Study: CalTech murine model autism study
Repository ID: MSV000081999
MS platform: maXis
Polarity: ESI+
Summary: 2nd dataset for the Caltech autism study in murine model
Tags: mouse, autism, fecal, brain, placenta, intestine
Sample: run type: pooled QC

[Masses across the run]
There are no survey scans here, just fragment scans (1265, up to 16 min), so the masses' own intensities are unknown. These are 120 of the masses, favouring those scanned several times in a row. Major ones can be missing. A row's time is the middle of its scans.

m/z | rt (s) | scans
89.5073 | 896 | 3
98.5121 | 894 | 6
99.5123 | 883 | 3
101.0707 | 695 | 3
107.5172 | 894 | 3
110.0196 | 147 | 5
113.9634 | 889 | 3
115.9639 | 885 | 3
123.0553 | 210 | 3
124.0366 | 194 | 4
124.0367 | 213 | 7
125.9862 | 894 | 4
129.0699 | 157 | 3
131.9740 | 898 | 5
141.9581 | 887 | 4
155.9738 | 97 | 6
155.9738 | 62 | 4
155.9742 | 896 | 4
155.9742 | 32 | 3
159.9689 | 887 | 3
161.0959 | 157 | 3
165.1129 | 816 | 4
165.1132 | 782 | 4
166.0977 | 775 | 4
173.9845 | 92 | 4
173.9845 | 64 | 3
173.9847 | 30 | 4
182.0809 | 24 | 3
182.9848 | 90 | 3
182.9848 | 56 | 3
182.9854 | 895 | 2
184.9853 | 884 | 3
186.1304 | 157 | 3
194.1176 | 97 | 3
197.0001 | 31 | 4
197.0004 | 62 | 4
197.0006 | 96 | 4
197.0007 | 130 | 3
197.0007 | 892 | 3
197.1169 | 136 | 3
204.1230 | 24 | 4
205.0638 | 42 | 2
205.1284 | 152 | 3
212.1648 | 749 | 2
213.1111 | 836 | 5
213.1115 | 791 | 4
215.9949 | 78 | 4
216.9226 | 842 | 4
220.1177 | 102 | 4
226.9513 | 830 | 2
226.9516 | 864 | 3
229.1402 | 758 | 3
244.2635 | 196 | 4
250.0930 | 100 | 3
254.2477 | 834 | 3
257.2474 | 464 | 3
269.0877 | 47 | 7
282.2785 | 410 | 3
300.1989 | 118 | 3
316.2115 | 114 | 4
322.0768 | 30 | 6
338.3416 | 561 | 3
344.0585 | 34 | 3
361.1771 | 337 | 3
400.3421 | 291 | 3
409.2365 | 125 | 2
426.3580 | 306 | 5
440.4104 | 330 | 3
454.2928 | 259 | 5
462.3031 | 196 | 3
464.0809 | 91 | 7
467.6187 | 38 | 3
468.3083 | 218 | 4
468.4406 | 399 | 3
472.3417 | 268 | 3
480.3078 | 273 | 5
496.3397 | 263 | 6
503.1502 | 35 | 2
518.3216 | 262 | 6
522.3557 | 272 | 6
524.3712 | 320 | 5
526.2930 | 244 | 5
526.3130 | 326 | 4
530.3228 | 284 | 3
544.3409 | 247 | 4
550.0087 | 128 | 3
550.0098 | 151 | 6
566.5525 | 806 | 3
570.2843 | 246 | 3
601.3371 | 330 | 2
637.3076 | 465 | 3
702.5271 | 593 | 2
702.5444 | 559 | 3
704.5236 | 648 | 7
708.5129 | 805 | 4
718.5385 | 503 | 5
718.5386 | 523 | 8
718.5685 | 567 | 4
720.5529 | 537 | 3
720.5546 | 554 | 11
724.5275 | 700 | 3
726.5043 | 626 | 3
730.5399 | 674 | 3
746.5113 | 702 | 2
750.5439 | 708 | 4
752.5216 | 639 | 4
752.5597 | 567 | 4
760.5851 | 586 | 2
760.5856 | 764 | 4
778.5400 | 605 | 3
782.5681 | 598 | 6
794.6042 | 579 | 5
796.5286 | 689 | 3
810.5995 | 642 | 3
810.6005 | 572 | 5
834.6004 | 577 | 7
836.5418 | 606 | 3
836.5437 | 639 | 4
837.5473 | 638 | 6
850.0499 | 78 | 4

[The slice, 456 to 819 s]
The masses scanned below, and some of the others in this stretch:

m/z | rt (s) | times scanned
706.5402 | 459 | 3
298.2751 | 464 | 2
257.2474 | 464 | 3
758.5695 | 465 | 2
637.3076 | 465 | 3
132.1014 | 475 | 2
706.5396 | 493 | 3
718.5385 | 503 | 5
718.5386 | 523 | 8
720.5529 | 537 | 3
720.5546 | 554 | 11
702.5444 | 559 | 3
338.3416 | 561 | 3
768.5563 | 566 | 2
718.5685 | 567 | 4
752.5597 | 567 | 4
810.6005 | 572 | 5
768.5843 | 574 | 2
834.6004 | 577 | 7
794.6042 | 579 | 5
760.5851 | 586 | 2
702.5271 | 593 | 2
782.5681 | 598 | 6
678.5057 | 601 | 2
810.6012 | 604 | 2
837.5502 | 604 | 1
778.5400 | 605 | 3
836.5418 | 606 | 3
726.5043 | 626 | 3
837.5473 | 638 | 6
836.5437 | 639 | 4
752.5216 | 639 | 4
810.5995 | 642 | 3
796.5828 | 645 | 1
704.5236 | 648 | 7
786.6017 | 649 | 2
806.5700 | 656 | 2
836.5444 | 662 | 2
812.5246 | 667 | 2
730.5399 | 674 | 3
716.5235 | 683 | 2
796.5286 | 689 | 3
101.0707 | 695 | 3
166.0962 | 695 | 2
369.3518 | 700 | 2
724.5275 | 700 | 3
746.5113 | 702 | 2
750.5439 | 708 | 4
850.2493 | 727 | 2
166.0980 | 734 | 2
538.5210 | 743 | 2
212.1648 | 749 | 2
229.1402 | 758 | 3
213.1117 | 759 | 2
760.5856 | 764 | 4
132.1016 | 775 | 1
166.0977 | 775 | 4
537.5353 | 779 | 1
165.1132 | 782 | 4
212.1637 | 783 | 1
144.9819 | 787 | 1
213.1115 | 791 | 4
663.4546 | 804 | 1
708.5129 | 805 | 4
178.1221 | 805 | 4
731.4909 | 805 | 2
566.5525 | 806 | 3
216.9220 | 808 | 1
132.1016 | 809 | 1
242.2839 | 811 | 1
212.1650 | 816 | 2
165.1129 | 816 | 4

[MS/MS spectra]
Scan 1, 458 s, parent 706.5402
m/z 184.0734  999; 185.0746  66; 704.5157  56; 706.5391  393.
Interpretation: phosphatidylcholine; PC 30:0; C38H76NO8P; [M+H]+.
Peaks:
- 706.5391: C38H77NO8P+ precursor
- 184.0734: C5H15NO4P+

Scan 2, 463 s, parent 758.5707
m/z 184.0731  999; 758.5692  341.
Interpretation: Fragments are those of a phosphatidylcholine. Mass fits PC 34:2, C42H80NO8P, as [M+H]+.
Peaks:
- 758.5692: C42H81NO8P+ precursor
- 184.0731: C5H15NO4P+

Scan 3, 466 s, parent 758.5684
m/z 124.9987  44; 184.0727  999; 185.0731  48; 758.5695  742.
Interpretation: [M+H]+ of PC 34:2, C42H80NO8P (rule-based lipid annotation). Sum composition; the individual chains are not resolved.
Peaks:
- 758.5695: C42H81NO8P+ precursor
- 184.0727: C5H15NO4P+
- 124.9987: C2H6O4P+

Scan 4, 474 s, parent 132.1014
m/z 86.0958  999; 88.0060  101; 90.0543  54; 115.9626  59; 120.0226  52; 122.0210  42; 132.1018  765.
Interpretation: C6H14NO2+; most likely C6H13NO2 as [M+H]+. No structure assigned. Class: Carboxylic acids and derivatives.
Structure candidates for C6H13NO2 [M+H]+, most likely first:
- Leucine, CC(C)CC(N)C(=O)O, p=24%
- 2-(propylamino)propanoic acid, CCCNC(C)C(=O)O, p=4%
- 2-(propan-2-ylamino)propanoic acid, CC(C)NC(C)C(=O)O, p=4%
- something else, p=68%
Peaks:
- 132.1018: C6H14NO2+ precursor
- 90.0543: C3H8NO2+
- 86.0958: C5H12N+

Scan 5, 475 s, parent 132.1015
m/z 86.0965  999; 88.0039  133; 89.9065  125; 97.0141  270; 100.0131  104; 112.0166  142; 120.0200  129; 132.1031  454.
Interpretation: C6H14NO2+; most likely C6H13NO2 as [M+H]+. No structure assigned. Class: Carboxylic acids and derivatives.
Structure candidates for C6H13NO2 [M+H]+, most likely first:
- Leucine, CC(C)CC(N)C(=O)O, p=28%
- Isoleucine, CCC(C)C(N)C(=O)O, p=12%
- something else, p=60%
Peaks:
- 132.1031: C6H14NO2+ precursor
- 86.0965: C5H12N+

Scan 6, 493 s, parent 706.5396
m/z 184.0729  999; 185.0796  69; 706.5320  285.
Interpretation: Fragments are those of a phosphatidylcholine. Mass fits PC 30:0, C38H76NO8P, as [M+H]+.
Peaks:
- 706.5320: C38H77NO8P+ precursor
- 184.0729: C5H15NO4P+

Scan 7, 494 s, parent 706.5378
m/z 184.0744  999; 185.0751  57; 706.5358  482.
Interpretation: Level 3: PC 30:0 | C38H76NO8P | [M+H]+. Only the total of carbons and double bonds is known.

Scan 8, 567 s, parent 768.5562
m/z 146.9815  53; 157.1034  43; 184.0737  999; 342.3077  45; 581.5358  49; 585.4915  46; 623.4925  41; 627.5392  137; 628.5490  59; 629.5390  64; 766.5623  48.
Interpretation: Composition C43H79NO8P+; not identified further. Class: Glycerophospholipids. This scan alone may not settle the call.
Peaks:
- 184.0737: C5H15NO4P+

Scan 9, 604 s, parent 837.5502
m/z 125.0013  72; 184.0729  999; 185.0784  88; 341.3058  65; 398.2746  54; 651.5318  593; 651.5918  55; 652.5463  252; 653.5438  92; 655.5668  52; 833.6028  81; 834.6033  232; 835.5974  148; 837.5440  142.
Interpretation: Ion formula probably C46H79NO10P+. What was isolated is the M+1 isotope of that ion.

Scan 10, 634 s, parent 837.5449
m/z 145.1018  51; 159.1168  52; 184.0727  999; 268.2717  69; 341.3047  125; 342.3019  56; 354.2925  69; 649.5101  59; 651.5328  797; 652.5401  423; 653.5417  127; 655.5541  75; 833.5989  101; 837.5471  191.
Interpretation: Probably PS 40:6, C46H78NO10P, as [M+H]+. What was isolated is the M+1 isotope of that ion.

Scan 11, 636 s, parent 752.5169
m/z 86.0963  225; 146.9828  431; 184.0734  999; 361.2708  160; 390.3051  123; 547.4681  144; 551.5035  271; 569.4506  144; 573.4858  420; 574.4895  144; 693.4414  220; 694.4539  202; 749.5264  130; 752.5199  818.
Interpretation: C42H75NO8P+; most likely C42H74NO8P as [M+H]+. No structure assigned. This scan alone may not settle the call.
Peaks:
- 752.5199: C42H75NO8P+ precursor
- 694.4539: C39H67O8P+•
- 573.4858: C37H65O4+
- 551.5035: C35H67O4+
- 184.0734: C5H15NO4P+
- 86.0963: C5H12N+

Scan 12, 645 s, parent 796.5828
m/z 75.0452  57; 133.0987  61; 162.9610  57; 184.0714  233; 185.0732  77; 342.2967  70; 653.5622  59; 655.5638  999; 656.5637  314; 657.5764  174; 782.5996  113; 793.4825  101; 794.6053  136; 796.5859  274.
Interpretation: Ion formula probably C45H83NO8P+. Class: Glycerophospholipids.
Peaks:
- 796.5859: C45H83NO8P+ precursor
- 655.5638: C43H75O4+
- 653.5622: C40H78O4P+

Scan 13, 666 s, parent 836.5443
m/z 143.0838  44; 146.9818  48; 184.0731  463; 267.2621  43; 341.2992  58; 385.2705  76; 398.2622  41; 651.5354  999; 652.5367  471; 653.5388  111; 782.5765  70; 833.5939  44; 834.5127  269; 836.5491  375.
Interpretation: Probably PS 40:6, C46H78NO10P, as [M+H]+.
Peaks:
- 836.5491: C46H79NO10P+ precursor
- 651.5354: C43H71O4+
- 385.2705: C18H42O6P+
- 184.0731: C5H15NO4P+

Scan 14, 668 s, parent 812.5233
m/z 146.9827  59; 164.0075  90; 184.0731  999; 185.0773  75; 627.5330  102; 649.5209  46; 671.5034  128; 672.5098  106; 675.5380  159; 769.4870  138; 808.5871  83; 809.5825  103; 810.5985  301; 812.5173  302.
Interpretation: Ion formula probably C45H76NNaO8P+. Another ion of the same compound would help confirm this.
Peaks:
- 812.5173: C45H76NNaO8P+ precursor
- 649.5209: C43H69O4+
- 164.0075: C2H8NNaO4P+

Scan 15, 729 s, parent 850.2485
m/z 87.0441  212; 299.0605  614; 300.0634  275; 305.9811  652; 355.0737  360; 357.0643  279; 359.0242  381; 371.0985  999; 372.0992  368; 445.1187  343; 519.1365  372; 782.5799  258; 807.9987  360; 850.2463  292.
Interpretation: Reads as siloxane background ion. This scan alone may not settle the call.

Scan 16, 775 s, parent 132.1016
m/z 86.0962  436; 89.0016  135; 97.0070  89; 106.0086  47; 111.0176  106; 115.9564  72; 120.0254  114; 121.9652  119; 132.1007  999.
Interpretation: Composition C6H14NO2+; not identified further. This scan alone may not settle the call.

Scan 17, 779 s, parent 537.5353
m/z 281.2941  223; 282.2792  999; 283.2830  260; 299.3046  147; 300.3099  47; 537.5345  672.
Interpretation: Tentatively N-[2-(hexadecanoylamino)ethyl]hexadecanamide, CCCCCCCCCCCCCCCC(=O)NCCNC(=O)CCCCCCCCCCCCCCC or a related isomer (C34H68N2O2, [M+H]+). Class: Fatty Acyls.
Structure candidates for C34H68N2O2 [M+H]+, most likely first:
- N-[2-(hexadecanoylamino)ethyl]hexadecanamide, CCCCCCCCCCCCCCCC(=O)NCCNC(=O)CCCCCCCCCCCCCCC, p=49%
- something else, p=51%
Peaks:
- 537.5345: C34H69N2O2+ precursor
- 299.3046: C18H39N2O+
- 282.2792: C18H36NO+
- 281.2941: C18H37N2+

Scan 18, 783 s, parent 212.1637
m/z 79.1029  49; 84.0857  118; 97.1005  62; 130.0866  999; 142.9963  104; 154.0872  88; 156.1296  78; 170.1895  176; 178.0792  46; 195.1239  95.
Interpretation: C12H22NO2+; most likely C12H21NO2 as [M+H]+. No structure assigned. This scan alone may not settle the call.
Peaks:
- 130.0866: C6H12NO2+
- 97.1005: C7H13+

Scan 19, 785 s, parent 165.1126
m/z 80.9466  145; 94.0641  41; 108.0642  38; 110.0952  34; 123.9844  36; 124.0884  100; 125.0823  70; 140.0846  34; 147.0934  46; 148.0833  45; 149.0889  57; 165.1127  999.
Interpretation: Ion formula probably C8H13N4+. This scan alone may not settle the call.

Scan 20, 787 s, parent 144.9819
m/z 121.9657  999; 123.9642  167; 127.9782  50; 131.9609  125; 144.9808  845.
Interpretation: Reads as inorganic or metal-containing ion.

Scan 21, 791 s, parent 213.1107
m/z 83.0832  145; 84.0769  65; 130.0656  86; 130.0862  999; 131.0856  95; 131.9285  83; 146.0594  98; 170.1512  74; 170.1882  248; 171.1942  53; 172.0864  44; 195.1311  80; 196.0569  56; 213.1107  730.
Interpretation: Low-mass fragments fit 130.0656 C9H8N+. No confident formula. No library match.

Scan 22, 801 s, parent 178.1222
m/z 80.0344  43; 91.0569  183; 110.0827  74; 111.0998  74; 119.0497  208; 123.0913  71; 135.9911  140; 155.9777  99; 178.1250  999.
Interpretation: Losses from the precursor: C3H9N to 119.0497. Low-mass fragments fit 123.0913 C7H11N2+. No confident formula. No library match.

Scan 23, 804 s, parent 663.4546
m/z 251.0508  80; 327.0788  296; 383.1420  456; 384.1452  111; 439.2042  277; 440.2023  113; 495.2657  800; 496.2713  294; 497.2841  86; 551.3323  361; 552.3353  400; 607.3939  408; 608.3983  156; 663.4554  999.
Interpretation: Likely Tris(2,4-di-tert-butylphenyl)phosphate, CC(C)(C)c1ccc(OP(=O)(Oc2ccc(C(C)(C)C)cc2C(C)(C)C)Oc2ccc(C(C)(C)C)cc2C(C)(C)C)c(C(C)(C)C)c1 or a close isomer (C42H63O4P, [M+H]+). Class: Organic phosphoric acids and derivatives.
Structure candidates for C42H63O4P [M+H]+, most likely first:
- Tris(2,4-di-tert-butylphenyl)phosphate, CC(C)(C)c1ccc(OP(=O)(Oc2ccc(C(C)(C)C)cc2C(C)(C)C)Oc2ccc(C(C)(C)C)cc2C(C)(C)C)c(C(C)(C)C)c1, p=40%
- something else, p=60%
Peaks:
- 663.4554: C42H64O4P+ precursor
- 552.3353: C34H49O4P+•
- 495.2657: C30H40O4P+
- 439.2042: C26H32O4P+
- 383.1420: C22H24O4P+

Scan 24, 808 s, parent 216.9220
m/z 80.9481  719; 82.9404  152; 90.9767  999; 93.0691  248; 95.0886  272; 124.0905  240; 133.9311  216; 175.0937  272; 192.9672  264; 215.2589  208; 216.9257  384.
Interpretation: Likely salt cluster ion: C2H2O4ClNa4+. This scan alone may not settle the call.

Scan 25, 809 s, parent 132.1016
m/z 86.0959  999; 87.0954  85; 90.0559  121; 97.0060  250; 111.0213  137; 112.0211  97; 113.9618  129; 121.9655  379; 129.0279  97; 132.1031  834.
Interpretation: C6H14NO2+; most likely C6H13NO2 as [M+H]+. No structure assigned.

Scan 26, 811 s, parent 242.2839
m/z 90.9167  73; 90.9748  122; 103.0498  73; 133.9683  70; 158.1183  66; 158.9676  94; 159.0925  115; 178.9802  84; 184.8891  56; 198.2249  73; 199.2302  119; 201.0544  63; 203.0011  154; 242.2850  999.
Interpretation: Ion formula probably C16H36N+.

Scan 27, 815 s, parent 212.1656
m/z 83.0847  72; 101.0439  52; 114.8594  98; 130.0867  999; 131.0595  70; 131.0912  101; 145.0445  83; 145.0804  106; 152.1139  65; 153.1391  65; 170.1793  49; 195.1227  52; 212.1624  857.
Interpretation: Low-mass fragments fit 153.1391 C9H17N2+, 130.0867 C6H12NO2+, 83.0847 C6H11+. No confident formula. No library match.

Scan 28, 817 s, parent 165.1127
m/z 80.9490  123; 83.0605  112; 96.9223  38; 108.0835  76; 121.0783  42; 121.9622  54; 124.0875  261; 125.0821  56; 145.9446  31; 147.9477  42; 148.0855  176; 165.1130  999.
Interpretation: Ion formula probably C8H13N4+. This scan alone may not settle the call.

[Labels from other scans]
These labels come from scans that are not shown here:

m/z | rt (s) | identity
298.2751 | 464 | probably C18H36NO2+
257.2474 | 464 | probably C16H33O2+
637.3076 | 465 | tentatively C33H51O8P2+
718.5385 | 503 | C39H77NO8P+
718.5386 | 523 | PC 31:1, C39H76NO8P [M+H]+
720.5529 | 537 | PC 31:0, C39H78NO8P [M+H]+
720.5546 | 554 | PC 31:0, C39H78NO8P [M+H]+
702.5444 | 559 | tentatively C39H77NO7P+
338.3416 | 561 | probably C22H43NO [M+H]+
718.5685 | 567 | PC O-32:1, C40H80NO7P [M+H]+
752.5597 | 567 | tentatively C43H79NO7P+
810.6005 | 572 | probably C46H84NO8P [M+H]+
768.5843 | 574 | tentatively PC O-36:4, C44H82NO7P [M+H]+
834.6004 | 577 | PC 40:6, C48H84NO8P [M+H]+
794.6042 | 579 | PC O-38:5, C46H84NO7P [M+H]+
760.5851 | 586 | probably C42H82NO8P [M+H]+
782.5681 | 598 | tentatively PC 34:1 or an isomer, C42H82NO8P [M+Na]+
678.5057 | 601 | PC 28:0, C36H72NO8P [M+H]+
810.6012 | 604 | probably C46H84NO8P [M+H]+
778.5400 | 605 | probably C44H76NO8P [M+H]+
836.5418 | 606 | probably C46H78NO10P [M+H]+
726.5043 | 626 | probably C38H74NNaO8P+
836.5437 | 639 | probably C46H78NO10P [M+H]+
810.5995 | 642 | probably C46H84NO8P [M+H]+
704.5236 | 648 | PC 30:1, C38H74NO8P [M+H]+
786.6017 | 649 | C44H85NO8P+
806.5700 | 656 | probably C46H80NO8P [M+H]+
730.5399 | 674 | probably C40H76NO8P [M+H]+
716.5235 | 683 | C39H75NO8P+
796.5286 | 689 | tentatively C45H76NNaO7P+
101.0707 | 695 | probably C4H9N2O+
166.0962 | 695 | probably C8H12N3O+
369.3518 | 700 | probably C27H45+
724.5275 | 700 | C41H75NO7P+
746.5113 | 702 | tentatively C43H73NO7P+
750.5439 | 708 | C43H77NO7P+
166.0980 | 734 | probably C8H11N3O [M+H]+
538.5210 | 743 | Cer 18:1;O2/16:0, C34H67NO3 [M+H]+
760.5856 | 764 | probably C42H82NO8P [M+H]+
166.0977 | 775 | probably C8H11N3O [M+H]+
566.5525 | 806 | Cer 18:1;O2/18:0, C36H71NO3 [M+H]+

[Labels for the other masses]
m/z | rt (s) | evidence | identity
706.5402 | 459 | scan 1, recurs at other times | PC 30:0, C38H76NO8P [M+H]+ (perhaps background, or a peak's tail)
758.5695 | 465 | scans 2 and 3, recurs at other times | PC 34:2, C42H80NO8P [M+H]+ (perhaps background, or a peak's tail)
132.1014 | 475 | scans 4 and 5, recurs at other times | probably C6H13NO2 [M+H]+ (perhaps background, or a peak's tail)
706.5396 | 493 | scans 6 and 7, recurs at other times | PC 30:0, C38H76NO8P [M+H]+ (perhaps background, or a peak's tail)
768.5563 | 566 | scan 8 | probably C43H79NO8P+
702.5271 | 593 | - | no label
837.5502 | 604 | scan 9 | perhaps an isotope peak of C46H79NO10P+
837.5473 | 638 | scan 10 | perhaps an isotope peak of C46H79NO10P+
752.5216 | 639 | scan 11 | probably C42H74NO8P [M+H]+
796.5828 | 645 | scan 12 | tentatively C45H83NO8P+
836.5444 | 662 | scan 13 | likely PS 40:6, C46H78NO10P [M+H]+
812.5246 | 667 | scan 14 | tentatively C45H76NNaO8P+
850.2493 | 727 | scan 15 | probably a siloxane background ion
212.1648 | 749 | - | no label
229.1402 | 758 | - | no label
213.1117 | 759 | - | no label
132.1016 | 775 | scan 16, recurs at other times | probably C6H14NO2+ (perhaps background, or a peak's tail)
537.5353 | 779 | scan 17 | tentatively N-[2-(hexadecanoylamino)ethyl]hexadecanamide or an isomer, C34H68N2O2 [M+H]+, usually a lab contaminant
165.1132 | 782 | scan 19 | tentatively C8H13N4+
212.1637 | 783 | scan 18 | probably C12H21NO2 [M+H]+
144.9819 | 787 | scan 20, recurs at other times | probably an inorganic or metal-containing ion (perhaps background, or a peak's tail)
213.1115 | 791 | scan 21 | no label
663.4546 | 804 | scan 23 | likely Tris(2,4-di-tert-butylphenyl)phosphate or an isomer, C42H63O4P [M+H]+, usually a lab contaminant
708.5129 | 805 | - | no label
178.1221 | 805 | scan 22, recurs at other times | no label (perhaps background, or a peak's tail)
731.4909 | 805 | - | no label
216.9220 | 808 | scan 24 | probably a salt cluster ion
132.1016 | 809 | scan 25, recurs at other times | probably C6H13NO2 [M+H]+ (perhaps background, or a peak's tail)
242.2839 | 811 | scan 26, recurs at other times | tentatively C16H36N+ (perhaps background, or a peak's tail)
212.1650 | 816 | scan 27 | no label
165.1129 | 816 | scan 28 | tentatively C8H13N4+